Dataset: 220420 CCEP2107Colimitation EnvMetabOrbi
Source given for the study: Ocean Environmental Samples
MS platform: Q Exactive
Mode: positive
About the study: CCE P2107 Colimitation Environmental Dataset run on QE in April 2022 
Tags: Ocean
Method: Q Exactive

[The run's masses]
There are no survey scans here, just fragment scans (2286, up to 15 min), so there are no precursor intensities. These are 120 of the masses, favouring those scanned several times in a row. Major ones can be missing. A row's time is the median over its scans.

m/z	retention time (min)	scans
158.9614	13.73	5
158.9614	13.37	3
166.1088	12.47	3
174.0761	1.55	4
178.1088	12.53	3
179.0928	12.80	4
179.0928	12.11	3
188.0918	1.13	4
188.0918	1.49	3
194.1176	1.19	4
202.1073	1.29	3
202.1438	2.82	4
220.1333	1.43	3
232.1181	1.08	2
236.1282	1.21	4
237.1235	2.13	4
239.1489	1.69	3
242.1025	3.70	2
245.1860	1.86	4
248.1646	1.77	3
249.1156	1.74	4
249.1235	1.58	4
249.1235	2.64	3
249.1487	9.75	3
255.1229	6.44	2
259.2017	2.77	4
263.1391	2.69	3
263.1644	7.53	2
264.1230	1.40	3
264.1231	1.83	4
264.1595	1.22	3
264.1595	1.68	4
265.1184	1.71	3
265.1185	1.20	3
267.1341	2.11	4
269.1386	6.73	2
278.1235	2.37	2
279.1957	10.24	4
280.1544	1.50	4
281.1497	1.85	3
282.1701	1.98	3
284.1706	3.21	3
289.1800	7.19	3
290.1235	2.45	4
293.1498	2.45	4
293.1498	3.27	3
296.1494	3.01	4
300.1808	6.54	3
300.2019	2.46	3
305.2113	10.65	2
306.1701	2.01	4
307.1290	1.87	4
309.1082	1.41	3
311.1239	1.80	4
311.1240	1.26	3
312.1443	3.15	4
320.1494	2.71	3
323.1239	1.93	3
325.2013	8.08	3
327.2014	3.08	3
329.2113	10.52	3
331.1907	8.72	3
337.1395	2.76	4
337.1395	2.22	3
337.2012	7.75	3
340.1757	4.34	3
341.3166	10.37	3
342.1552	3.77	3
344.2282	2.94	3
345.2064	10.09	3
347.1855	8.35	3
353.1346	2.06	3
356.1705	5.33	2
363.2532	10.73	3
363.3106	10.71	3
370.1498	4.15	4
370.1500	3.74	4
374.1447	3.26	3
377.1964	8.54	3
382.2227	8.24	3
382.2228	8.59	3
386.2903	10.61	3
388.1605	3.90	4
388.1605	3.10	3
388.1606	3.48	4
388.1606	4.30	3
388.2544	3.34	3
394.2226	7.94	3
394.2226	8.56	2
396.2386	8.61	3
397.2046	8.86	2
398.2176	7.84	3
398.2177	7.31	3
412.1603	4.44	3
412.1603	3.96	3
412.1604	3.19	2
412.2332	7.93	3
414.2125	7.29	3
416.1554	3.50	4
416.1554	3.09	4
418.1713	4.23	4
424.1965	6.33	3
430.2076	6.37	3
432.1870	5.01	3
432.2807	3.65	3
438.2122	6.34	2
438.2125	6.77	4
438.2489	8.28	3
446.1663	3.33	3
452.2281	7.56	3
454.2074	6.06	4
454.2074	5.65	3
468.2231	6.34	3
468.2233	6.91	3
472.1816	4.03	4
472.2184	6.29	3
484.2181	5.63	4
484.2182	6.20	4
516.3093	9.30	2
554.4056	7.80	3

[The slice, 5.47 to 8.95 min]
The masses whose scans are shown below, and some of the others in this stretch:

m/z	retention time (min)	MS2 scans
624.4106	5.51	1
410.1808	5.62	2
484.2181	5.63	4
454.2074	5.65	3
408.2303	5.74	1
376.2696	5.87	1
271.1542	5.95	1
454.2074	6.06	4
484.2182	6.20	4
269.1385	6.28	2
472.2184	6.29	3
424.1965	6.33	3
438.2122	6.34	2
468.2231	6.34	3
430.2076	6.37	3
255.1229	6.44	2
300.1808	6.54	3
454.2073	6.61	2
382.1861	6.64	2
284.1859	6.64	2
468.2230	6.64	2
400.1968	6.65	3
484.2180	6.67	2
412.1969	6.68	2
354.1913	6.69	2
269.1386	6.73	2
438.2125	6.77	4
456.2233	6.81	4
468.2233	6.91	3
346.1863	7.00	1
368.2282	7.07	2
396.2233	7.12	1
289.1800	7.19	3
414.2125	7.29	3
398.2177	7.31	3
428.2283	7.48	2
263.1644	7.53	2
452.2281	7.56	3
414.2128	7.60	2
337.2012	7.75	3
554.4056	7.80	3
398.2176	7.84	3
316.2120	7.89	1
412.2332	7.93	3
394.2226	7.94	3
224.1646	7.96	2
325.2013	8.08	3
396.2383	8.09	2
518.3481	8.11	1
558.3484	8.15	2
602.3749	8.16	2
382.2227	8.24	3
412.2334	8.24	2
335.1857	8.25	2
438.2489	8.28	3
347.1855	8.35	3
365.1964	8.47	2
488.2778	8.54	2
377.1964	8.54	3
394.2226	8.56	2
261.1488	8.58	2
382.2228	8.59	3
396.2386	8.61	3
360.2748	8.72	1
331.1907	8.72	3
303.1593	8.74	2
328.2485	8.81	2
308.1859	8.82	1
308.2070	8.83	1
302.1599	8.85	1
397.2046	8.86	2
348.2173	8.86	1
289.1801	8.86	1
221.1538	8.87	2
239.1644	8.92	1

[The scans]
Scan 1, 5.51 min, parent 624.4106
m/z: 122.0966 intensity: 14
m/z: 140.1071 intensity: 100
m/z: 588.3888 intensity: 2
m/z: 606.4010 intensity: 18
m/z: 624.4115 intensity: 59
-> Formula C34H57NO9 ([M+H]+), rings plus double bonds: 7. No structure assigned.
Assigned peaks:
- 122.0966: C8H12N+
- 140.1071: C8H14NO+
- 606.4010: C34H56NO8+ (H2O lost)
- 624.4115: precursor

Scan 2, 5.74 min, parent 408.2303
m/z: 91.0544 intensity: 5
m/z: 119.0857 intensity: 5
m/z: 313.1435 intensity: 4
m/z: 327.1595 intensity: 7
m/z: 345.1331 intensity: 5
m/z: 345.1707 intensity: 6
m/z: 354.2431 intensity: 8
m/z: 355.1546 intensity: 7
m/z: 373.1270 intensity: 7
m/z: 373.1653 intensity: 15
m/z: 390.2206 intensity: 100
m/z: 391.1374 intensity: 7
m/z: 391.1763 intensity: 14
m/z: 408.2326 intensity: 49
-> Losses from the precursor: H2O to 390.2206. Low-mass fragments fit 119.0857 C9H11+, 91.0544 C7H7+. Ranked ion formulas (unconfirmed): C23H35ClNO3+, score 0.19; C22H35NO4P+, score 0.08. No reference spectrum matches.

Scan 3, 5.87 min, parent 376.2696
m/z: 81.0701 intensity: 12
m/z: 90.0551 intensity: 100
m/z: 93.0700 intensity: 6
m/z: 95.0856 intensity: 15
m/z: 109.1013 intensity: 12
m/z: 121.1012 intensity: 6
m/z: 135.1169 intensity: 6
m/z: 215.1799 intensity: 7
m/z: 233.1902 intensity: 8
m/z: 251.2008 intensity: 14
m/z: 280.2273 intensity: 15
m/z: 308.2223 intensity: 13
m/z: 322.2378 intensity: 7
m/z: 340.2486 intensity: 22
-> Likely formula C19H37NO6 ([M+H]+, ion C19H38NO6+). Confidence 0.99. Likely class: Carboxylic acids and derivatives.
Assigned peaks:
- 81.0701: C6H9+
- 90.0551: C3H8NO2+
- 93.0700: C7H9+
- 95.0856: C7H11+
- 109.1013: C8H13+
- 121.1012: C9H13+
- 135.1169: C10H15+
- 215.1799: C16H23+
- 233.1902: C16H25O+
- 251.2008: C16H27O2+
- 280.2273: C17H30NO2+
- 308.2223: C18H30NO3+
- 322.2378: C19H32NO3+ (3 H2O lost)
- 340.2486: C19H34NO4+ (2 H2O lost)

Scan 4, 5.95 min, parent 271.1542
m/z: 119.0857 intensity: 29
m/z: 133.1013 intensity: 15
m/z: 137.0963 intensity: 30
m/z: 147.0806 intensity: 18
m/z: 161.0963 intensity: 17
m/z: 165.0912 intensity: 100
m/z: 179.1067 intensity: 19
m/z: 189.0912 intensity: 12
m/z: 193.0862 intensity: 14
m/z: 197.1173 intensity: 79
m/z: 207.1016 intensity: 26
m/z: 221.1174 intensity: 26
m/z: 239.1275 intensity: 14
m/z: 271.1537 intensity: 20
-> Ion formula C14H23O5+; adduct and structure open. Confidence 1.00.
Assigned peaks:
- 119.0857: C9H11+
- 137.0963: C9H13O+
- 147.0806: C10H11O+
- 161.0963: C11H13O+
- 165.0912: C10H13O2+
- 179.1067: C11H15O2+ (C3H8O3 lost)
- 189.0912: C12H13O2+
- 193.0862: C11H13O3+
- 197.1173: C11H17O3+ (C3H6O2 lost)
- 207.1016: C12H15O3+
- 221.1174: C13H17O3+
- 239.1275: C13H19O4+ (CH4O lost)
- 271.1537: precursor

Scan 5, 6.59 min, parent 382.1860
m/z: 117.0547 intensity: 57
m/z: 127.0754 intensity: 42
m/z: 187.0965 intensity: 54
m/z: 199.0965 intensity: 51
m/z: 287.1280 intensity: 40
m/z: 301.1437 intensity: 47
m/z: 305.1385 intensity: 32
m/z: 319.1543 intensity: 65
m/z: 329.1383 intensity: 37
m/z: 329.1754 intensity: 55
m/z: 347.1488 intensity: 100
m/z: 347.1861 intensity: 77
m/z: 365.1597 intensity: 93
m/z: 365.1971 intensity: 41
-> Likely formula C19H24O7 ([M+NH4]+, ion C19H28NO7+). Confidence 0.92.
Assigned peaks:
- 117.0547: C5H9O3+
- 127.0754: C7H11O2+
- 187.0965: C9H15O4+
- 199.0965: C10H15O4+
- 287.1280: C17H19O4+
- 301.1437: C18H21O4+
- 305.1385: C17H21O5+ (C2H7NO2 lost)
- 319.1543: C18H23O5+ (CH5NO2 lost)
- 329.1383: C19H21O5+ (2 H2O + NH3 lost)
- 347.1488: C19H23O6+ (H2O + NH3 lost)
- 365.1597: C19H25O7+ (NH3 lost)

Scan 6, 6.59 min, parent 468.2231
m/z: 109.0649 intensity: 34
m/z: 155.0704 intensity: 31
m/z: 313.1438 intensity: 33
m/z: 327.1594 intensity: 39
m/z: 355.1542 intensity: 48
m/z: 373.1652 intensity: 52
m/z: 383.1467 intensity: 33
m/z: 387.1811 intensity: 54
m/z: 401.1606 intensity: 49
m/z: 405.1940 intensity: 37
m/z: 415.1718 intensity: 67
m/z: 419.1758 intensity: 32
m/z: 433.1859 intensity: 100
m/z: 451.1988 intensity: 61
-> Likely formula C23H30O9 ([M+NH4]+, ion C23H34NO9+). Confidence 0.97.
Assigned peaks:
- 109.0649: C7H9O+
- 155.0704: C8H11O3+
- 327.1594: C20H23O4+
- 355.1542: C21H23O5+
- 373.1652: C21H25O6+
- 387.1811: C22H27O6+
- 401.1606: C22H25O7+
- 433.1859: C23H29O8+ (H2O + NH3 lost)

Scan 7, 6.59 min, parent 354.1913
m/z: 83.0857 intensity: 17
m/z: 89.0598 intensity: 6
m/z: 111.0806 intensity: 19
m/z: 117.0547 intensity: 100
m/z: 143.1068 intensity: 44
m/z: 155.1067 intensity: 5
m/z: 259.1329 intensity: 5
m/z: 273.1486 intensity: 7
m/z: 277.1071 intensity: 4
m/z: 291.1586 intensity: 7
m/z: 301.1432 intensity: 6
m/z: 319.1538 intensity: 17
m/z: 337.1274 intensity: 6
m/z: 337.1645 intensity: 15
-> Likely formula C18H24O6 ([M+NH4]+, ion C18H28NO6+). Confidence 0.95.
Assigned peaks:
- 83.0857: C6H11+
- 89.0598: C4H9O2+
- 111.0806: C7H11O+
- 117.0547: C5H9O3+
- 143.1068: C8H15O2+
- 155.1067: C9H15O2+
- 259.1329: C16H19O3+
- 273.1486: C17H21O3+
- 277.1071: C15H17O5+
- 291.1586: C17H23O4+ (CH5NO2 lost)
- 301.1432: C18H21O4+ (2 H2O + NH3 lost)
- 319.1538: C18H23O5+ (H2O + NH3 lost)
- 337.1645: C18H25O6+ (NH3 lost)

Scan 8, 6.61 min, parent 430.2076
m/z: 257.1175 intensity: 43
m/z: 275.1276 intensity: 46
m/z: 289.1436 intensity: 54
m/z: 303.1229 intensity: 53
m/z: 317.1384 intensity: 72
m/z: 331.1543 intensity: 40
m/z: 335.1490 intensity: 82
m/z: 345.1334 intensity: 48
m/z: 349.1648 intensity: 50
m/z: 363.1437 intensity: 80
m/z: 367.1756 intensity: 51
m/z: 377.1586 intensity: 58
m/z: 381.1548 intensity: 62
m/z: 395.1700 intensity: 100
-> Likely formula C20H28O9 ([M+NH4]+, ion C20H32NO9+). Confidence 0.97.
Assigned peaks:
- 289.1436: C17H21O4+
- 303.1229: C17H19O5+
- 317.1384: C18H21O5+
- 331.1543: C19H23O5+
- 335.1490: C18H23O6+
- 345.1334: C19H21O6+
- 349.1648: C19H25O6+
- 363.1437: C19H23O7+
- 367.1756: C19H27O7+ (CH5NO2 lost)
- 381.1548: C19H25O8+
- 395.1700: C20H27O8+ (H2O + NH3 lost)

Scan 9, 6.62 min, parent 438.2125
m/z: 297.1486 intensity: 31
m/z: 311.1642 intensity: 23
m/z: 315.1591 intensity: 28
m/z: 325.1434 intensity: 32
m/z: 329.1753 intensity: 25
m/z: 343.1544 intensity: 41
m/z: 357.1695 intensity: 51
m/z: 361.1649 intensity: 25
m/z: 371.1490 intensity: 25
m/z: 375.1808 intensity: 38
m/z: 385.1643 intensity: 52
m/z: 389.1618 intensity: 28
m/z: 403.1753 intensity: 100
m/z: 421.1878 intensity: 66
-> Likely formula C22H28O8 ([M+NH4]+, ion C22H32NO8+). Confidence 0.94.
Assigned peaks:
- 297.1486: C19H21O3+
- 311.1642: C20H23O3+
- 315.1591: C19H23O4+
- 325.1434: C20H21O4+
- 329.1753: C20H25O4+
- 343.1544: C20H23O5+
- 357.1695: C21H25O5+
- 361.1649: C20H25O6+ (C2H7NO2 lost)
- 371.1490: C21H23O6+
- 375.1808: C21H27O6+ (CH5NO2 lost)
- 385.1643: C22H25O6+ (2 H2O + NH3 lost)
- 403.1753: C22H27O7+ (H2O + NH3 lost)

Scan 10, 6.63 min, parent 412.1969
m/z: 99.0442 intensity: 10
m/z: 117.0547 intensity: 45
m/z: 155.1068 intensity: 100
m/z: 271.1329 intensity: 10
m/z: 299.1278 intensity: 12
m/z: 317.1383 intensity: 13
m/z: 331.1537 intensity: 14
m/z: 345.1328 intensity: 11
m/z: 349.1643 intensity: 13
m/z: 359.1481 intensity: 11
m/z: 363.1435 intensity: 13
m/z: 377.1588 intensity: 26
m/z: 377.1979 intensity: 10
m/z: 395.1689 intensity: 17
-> Likely formula C20H26O8 ([M+NH4]+, ion C20H30NO8+). Confidence 0.99.
Assigned peaks:
- 99.0442: C5H7O2+
- 117.0547: C5H9O3+
- 155.1068: C9H15O2+
- 271.1329: C17H19O3+
- 299.1278: C18H19O4+
- 317.1383: C18H21O5+
- 331.1537: C19H23O5+
- 345.1328: C19H21O6+
- 349.1643: C19H25O6+ (CH5NO2 lost)
- 363.1435: C19H23O7+

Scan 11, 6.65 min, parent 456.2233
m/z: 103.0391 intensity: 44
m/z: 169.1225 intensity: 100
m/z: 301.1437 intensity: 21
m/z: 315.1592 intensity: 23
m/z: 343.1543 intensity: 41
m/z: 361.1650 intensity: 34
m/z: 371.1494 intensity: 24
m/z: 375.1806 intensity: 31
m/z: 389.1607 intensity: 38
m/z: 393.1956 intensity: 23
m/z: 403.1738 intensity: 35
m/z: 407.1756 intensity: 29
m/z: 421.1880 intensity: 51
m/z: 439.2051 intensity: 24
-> Likely formula C22H30O9 ([M+NH4]+, ion C22H34NO9+). Confidence 0.92.
Assigned peaks:
- 103.0391: C4H7O3+
- 169.1225: C10H17O2+
- 315.1592: C19H23O4+
- 343.1543: C20H23O5+
- 361.1650: C20H25O6+
- 371.1494: C21H23O6+
- 375.1806: C21H27O6+
- 389.1607: C21H25O7+

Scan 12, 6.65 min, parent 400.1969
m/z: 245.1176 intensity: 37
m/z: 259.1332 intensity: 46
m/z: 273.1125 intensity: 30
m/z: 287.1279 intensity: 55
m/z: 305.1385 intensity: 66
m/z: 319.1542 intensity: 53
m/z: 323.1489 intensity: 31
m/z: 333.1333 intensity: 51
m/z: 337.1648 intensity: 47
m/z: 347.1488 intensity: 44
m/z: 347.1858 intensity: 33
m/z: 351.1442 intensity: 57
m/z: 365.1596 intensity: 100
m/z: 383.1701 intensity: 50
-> Likely formula C19H26O8 ([M+NH4]+, ion C19H30NO8+). Confidence 0.96.
Assigned peaks:
- 259.1332: C16H19O3+
- 273.1125: C16H17O4+
- 287.1279: C17H19O4+
- 305.1385: C17H21O5+
- 319.1542: C18H23O5+
- 323.1489: C17H23O6+ (C2H7NO2 lost)
- 333.1333: C18H21O6+
- 337.1648: C18H25O6+ (CH5NO2 lost)
- 347.1488: C19H23O6+ (2 H2O + NH3 lost)
- 351.1442: C18H23O7+
- 365.1596: C19H25O7+ (H2O + NH3 lost)
- 383.1701: C19H27O8+ (NH3 lost)

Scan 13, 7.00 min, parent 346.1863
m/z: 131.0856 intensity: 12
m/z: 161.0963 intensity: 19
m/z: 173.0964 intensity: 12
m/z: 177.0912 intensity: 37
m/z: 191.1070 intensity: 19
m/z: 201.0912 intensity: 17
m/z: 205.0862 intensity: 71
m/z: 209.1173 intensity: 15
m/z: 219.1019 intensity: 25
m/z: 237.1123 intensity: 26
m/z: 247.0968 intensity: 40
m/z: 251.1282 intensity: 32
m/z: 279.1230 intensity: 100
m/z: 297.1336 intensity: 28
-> Likely formula C16H24O7 ([M+NH4]+, ion C16H28NO7+). Confidence 0.99.
Assigned peaks:
- 131.0856: C10H11+
- 161.0963: C11H13O+
- 173.0964: C12H13O+
- 177.0912: C11H13O2+
- 201.0912: C13H13O2+
- 209.1173: C12H17O3+
- 219.1019: C13H15O3+
- 237.1123: C13H17O4+
- 247.0968: C14H15O4+
- 251.1282: C14H19O4+
- 279.1230: C15H19O5+
- 297.1336: C15H21O6+

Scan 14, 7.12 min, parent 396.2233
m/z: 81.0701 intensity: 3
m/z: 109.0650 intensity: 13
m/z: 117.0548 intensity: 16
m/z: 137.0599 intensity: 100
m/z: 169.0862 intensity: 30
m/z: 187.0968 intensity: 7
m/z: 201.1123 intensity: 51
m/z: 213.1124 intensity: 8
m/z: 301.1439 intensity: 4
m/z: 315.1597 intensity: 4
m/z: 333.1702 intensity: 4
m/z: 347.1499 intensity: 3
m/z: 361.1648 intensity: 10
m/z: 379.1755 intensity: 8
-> Likely formula C17H30O9 ([M+NH4]+, ion C17H34NO9+). Confidence 0.91.
Assigned peaks:
- 109.0650: C7H9O+
- 117.0548: C5H9O3+
- 137.0599: C8H9O2+
- 169.0862: C9H13O3+
- 187.0968: C9H15O4+
- 201.1123: C10H17O4+
- 213.1124: C11H17O4+

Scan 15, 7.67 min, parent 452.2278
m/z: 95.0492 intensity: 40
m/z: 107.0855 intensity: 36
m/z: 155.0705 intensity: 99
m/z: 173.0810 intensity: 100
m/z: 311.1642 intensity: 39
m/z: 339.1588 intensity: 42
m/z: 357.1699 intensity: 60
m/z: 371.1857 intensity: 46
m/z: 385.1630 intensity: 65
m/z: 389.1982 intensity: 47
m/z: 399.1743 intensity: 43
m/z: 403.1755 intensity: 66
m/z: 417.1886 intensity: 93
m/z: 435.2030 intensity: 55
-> Likely formula C23H30O8 ([M+NH4]+, ion C23H34NO8+). Confidence 0.98.
Assigned peaks:
- 95.0492: C6H7O+
- 107.0855: C8H11+
- 155.0705: C8H11O3+
- 173.0810: C8H13O4+
- 311.1642: C20H23O3+
- 339.1588: C21H23O4+
- 357.1699: C21H25O5+
- 371.1857: C22H27O5+
- 403.1755: C22H27O7+
- 435.2030: C23H31O8+ (NH3 lost)

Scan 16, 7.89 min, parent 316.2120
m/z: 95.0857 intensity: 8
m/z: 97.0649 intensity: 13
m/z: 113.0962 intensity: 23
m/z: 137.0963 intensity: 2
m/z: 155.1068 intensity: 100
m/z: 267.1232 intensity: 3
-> Likely formula C16H26O5 ([M+NH4]+, ion C16H30NO5+). Confidence 0.96.
Assigned peaks:
- 95.0857: C7H11+
- 97.0649: C6H9O+
- 113.0962: C7H13O+
- 155.1068: C9H15O2+

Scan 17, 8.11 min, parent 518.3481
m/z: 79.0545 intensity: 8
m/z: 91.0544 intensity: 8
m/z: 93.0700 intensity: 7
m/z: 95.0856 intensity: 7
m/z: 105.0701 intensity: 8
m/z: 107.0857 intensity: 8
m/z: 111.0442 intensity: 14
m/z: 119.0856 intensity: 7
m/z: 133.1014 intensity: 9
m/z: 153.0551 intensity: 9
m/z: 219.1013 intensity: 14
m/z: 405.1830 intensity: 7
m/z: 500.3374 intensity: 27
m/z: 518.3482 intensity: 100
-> Ion formula C30H48NO6+; adduct and structure open. Confidence 0.98.
Assigned peaks:
- 79.0545: C6H7+
- 91.0544: C7H7+
- 93.0700: C7H9+
- 95.0856: C7H11+
- 105.0701: C8H9+
- 107.0857: C8H11+
- 111.0442: C6H7O2+
- 119.0856: C9H11+
- 153.0551: C8H9O3+
- 219.1013: C13H15O3+
- 500.3374: C30H46NO5+ (H2O lost)
- 518.3482: precursor

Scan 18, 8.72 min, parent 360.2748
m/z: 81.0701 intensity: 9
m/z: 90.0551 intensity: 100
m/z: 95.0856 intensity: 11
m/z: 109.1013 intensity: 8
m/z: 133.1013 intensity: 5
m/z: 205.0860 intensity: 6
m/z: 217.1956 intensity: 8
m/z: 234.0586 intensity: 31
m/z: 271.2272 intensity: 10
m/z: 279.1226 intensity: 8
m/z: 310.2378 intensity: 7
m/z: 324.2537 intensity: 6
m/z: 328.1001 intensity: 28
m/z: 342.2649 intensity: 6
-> Likely formula C19H37NO5 ([M+H]+, ion C19H38NO5+). Confidence 0.97. Likely class: Carboxylic acids and derivatives.
Assigned peaks:
- 81.0701: C6H9+
- 90.0551: C3H8NO2+
- 95.0856: C7H11+
- 109.1013: C8H13+
- 217.1956: C16H25+
- 271.2272: C16H31O3+ (C3H7NO2 lost)
- 310.2378: C18H32NO3+
- 324.2537: C19H34NO3+ (2 H2O lost)
- 342.2649: C19H36NO4+ (H2O lost)

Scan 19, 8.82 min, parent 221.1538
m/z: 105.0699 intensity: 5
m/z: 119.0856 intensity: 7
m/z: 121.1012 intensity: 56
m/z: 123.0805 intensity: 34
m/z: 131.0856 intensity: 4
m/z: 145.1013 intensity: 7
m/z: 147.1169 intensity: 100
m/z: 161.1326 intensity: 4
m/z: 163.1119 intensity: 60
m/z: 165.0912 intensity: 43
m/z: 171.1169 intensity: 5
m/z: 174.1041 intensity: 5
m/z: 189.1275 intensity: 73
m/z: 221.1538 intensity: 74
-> Ion formula C14H21O2+; adduct and structure open. Confidence 1.00.
Assigned peaks:
- 105.0699: C8H9+
- 119.0856: C9H11+
- 121.1012: C9H13+
- 123.0805: C8H11O+ (C6H10O lost)
- 131.0856: C10H11+ (C4H10O2 lost)
- 145.1013: C11H13+ (C3H8O2 lost)
- 147.1169: C11H15+ (C3H6O2 lost)
- 163.1119: C11H15O+ (C3H6O lost)
- 165.0912: C10H13O2+ (C4H8 lost)
- 171.1169: C13H15+
- 189.1275: C13H17O+ (CH4O lost)
- 221.1538: precursor

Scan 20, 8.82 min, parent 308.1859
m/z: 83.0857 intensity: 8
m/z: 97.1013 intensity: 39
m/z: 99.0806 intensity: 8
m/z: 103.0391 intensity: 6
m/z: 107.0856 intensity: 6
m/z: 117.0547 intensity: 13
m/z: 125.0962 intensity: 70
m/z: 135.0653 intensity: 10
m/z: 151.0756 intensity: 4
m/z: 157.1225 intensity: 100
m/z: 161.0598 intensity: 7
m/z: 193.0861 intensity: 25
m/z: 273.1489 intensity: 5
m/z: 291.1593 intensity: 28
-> Likely formula C17H22O4 ([M+NH4]+, ion C17H26NO4+). Confidence 0.90.
Assigned peaks:
- 83.0857: C6H11+
- 97.1013: C7H13+
- 99.0806: C6H11O+
- 103.0391: C4H7O3+
- 107.0856: C8H11+
- 117.0547: C5H9O3+
- 125.0962: C8H13O+
- 135.0653: C5H11O4+
- 157.1225: C9H17O2+
- 161.0598: C10H9O2+
- 193.0861: C11H13O3+
- 273.1489: C17H21O3+ (H2O + NH3 lost)
- 291.1593: C17H23O4+ (NH3 lost)

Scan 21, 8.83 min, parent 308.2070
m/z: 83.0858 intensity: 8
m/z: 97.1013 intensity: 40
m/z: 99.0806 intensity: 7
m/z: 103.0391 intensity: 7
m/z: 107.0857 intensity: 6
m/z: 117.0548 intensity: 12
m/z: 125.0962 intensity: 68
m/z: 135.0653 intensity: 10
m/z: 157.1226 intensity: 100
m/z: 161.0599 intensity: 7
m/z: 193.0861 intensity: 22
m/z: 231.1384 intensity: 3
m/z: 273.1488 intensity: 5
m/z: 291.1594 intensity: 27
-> Likely formula C14H26O6 ([M+NH4]+, ion C14H30NO6+). Confidence 0.99.
Assigned peaks:
- 83.0858: C6H11+
- 97.1013: C7H13+
- 99.0806: C6H11O+
- 103.0391: C4H7O3+
- 107.0857: C8H11+
- 117.0548: C5H9O3+
- 125.0962: C8H13O+
- 135.0653: C5H11O4+
- 157.1226: C9H17O2+
- 161.0599: C10H9O2+

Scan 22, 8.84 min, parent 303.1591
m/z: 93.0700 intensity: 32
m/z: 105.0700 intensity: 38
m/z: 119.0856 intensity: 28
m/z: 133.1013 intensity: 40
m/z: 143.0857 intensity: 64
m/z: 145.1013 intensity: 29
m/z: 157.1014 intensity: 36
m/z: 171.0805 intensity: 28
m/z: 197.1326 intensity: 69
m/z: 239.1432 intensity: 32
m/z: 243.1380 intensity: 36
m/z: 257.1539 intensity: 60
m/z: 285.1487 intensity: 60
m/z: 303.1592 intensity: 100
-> Ion formula C18H23O4+; adduct and structure open. Confidence 1.00.
Assigned peaks:
- 93.0700: C7H9+
- 105.0700: C8H9+
- 119.0856: C9H11+
- 143.0857: C11H11+
- 145.1013: C11H13+
- 157.1014: C12H13+
- 171.0805: C12H11O+
- 197.1326: C15H17+
- 239.1432: C17H19O+ (CH2O2 + H2O lost)
- 243.1380: C16H19O2+ (C2H4O2 lost)
- 257.1539: C17H21O2+ (CH2O2 lost)
- 285.1487: C18H21O3+ (H2O lost)
- 303.1592: precursor

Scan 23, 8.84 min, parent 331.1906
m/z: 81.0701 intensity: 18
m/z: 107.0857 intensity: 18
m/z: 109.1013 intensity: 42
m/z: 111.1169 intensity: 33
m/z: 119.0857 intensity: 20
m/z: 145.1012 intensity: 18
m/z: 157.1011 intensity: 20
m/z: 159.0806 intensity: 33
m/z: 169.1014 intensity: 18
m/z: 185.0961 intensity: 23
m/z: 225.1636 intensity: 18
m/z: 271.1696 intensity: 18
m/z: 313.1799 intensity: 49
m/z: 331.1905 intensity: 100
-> Ion formula C20H27O4+; adduct and structure open. Confidence 1.00.
Assigned peaks:
- 81.0701: C6H9+
- 107.0857: C8H11+
- 109.1013: C8H13+
- 111.1169: C8H15+
- 119.0857: C9H11+
- 145.1012: C11H13+
- 157.1011: C12H13+
- 159.0806: C11H11O+
- 169.1014: C13H13+
- 185.0961: C13H13O+
- 225.1636: C17H21+
- 271.1696: C18H23O2+ (C2H4O2 lost)
- 313.1799: C20H25O3+ (H2O lost)
- 331.1905: precursor

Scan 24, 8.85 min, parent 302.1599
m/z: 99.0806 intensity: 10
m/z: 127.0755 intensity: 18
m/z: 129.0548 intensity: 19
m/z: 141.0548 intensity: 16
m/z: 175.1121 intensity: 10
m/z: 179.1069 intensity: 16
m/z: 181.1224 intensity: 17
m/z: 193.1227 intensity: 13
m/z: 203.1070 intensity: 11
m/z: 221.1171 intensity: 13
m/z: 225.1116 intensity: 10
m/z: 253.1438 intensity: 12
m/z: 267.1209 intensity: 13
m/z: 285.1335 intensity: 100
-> Likely formula C14H20O6 ([M+NH4]+, ion C14H24NO6+). Confidence 0.94.
Assigned peaks:
- 99.0806: C6H11O+
- 127.0755: C7H11O2+
- 129.0548: C6H9O3+
- 141.0548: C7H9O3+
- 175.1121: C12H15O+
- 179.1069: C11H15O2+
- 181.1224: C11H17O2+
- 193.1227: C12H17O2+
- 203.1070: C13H15O2+
- 221.1171: C13H17O3+
- 225.1116: C12H17O4+ (C2H7NO2 lost)
- 285.1335: C14H21O6+ (NH3 lost)

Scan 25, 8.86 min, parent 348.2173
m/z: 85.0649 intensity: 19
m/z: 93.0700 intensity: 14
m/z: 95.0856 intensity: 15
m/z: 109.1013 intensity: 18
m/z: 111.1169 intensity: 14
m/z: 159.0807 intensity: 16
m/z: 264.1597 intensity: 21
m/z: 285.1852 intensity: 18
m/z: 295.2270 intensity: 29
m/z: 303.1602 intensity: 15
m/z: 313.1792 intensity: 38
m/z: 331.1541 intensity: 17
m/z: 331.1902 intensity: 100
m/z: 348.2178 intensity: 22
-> Ion formula C20H30NO4+; adduct and structure open. Confidence 1.00.
Assigned peaks:
- 85.0649: C5H9O+
- 93.0700: C7H9+
- 95.0856: C7H11+
- 109.1013: C8H13+
- 111.1169: C8H15+
- 159.0807: C11H11O+
- 264.1597: C15H22NO3+ (C5H8O lost)
- 285.1852: C19H25O2+ (CH5NO2 lost)
- 303.1602: C18H23O4+ (C2H7N lost)
- 331.1902: C20H27O4+ (NH3 lost)
- 348.2178: precursor

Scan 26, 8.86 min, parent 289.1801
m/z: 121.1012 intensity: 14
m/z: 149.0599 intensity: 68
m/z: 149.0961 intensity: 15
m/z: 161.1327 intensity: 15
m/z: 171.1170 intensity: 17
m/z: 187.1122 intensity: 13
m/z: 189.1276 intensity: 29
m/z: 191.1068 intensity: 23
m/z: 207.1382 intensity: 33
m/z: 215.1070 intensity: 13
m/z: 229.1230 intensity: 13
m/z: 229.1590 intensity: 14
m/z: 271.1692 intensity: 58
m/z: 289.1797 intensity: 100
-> Ion formula C18H25O3+; adduct and structure open. Confidence 1.00.
Assigned peaks:
- 121.1012: C9H13+
- 149.0599: C9H9O2+
- 149.0961: C10H13O+
- 161.1327: C12H17+
- 171.1170: C13H15+
- 187.1122: C13H15O+
- 189.1276: C13H17O+
- 191.1068: C12H15O2+ (C6H10O lost)
- 207.1382: C13H19O2+ (C5H6O lost)
- 215.1070: C14H15O2+ (C4H10O lost)
- 229.1230: C15H17O2+ (C3H8O lost)
- 229.1590: C16H21O+ (C2H4O2 lost)
- 271.1692: C18H23O2+ (H2O lost)
- 289.1797: precursor

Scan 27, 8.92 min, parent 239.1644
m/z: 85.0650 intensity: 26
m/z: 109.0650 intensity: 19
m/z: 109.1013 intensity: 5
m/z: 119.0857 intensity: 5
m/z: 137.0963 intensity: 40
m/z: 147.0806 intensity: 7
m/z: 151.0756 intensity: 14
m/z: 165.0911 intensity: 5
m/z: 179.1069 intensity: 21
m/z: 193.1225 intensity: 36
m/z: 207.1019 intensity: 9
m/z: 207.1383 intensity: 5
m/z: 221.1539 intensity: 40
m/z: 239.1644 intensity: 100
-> Ion formula C14H23O3+; adduct and structure open. Confidence 1.00.
Assigned peaks:
- 85.0650: C5H9O+
- 109.0650: C7H9O+
- 109.1013: C8H13+
- 119.0857: C9H11+
- 137.0963: C9H13O+
- 151.0756: C9H11O2+ (C5H12O lost)
- 165.0911: C10H13O2+ (C4H10O lost)
- 179.1069: C11H15O2+ (C3H8O lost)
- 193.1225: C12H17O2+ (C2H6O lost)
- 207.1383: C13H19O2+ (CH4O lost)
- 221.1539: C14H21O2+ (H2O lost)
- 239.1644: precursor

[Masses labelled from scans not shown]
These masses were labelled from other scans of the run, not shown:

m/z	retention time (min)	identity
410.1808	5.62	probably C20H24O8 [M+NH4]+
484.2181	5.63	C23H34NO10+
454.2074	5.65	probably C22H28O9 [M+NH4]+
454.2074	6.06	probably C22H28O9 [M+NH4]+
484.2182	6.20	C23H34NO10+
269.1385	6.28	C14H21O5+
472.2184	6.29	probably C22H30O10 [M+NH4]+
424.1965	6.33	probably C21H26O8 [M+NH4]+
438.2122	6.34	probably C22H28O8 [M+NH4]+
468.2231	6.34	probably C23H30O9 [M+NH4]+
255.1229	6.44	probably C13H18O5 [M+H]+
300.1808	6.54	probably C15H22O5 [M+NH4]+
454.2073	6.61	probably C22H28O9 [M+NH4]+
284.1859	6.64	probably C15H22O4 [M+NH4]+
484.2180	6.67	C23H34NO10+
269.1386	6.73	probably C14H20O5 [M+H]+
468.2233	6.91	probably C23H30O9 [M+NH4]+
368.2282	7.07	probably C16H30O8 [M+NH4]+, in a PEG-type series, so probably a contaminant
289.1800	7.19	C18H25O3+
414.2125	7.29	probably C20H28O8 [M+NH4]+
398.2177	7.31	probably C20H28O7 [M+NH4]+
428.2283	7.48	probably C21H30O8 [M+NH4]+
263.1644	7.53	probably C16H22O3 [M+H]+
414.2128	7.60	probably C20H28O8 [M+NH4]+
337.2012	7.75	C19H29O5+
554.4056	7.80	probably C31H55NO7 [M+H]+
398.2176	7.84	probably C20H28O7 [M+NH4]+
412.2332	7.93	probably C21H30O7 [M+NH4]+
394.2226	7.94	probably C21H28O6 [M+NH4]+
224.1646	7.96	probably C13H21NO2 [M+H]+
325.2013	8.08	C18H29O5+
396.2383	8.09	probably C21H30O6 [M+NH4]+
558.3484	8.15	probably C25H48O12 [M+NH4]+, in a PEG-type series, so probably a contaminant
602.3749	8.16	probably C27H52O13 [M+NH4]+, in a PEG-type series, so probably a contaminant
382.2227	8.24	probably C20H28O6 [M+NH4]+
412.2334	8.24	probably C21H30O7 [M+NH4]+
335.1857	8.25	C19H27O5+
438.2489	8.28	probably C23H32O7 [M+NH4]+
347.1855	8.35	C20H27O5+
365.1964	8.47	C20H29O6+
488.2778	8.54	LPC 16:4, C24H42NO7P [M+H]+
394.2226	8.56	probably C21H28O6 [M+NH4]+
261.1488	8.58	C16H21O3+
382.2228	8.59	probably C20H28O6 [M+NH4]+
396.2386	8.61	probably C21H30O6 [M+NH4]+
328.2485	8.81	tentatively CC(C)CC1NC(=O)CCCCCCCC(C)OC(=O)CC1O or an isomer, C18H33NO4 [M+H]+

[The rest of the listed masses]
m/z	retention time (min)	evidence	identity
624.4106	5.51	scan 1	probably C34H57NO9 [M+H]+
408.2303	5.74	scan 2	not assigned
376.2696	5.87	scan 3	probably C19H37NO6 [M+H]+
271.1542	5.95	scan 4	C14H23O5+
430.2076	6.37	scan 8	probably C20H28O9 [M+NH4]+
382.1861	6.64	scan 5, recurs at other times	probably C19H24O7 [M+NH4]+ (perhaps background, or a peak's tail)
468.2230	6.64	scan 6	probably C23H30O9 [M+NH4]+
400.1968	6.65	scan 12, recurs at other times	probably C19H26O8 [M+NH4]+ (perhaps background, or a peak's tail)
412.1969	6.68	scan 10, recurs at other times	probably C20H26O8 [M+NH4]+ (perhaps background, or a peak's tail)
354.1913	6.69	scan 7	probably C18H24O6 [M+NH4]+
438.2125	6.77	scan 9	probably C22H28O8 [M+NH4]+
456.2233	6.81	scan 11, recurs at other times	probably C22H30O9 [M+NH4]+ (perhaps background, or a peak's tail)
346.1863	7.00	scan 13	probably C16H24O7 [M+NH4]+
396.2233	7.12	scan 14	probably C17H30O9 [M+NH4]+
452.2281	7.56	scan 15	probably C23H30O8 [M+NH4]+
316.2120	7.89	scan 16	probably C16H26O5 [M+NH4]+
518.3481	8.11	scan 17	C30H48NO6+
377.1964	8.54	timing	probably [M+H]+ of the molecule that gives 394.2226 (C21H28O6)
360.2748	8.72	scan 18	probably C19H37NO5 [M+H]+
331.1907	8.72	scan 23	C20H27O4+
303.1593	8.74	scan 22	C18H23O4+
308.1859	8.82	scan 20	probably C17H22O4 [M+NH4]+
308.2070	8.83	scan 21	probably C14H26O6 [M+NH4]+, in a PEG-type series, so probably a contaminant
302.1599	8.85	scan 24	probably C14H20O6 [M+NH4]+
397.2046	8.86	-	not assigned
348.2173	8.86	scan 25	C20H30NO4+
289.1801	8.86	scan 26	C18H25O3+
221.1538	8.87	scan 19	C14H21O2+
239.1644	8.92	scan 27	C14H23O3+

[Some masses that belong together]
- At 8.56 min, 2 masses probably come from one molecule, C21H28O6: 394.2226 [M+NH4]+ and 377.1964 [M+H]+.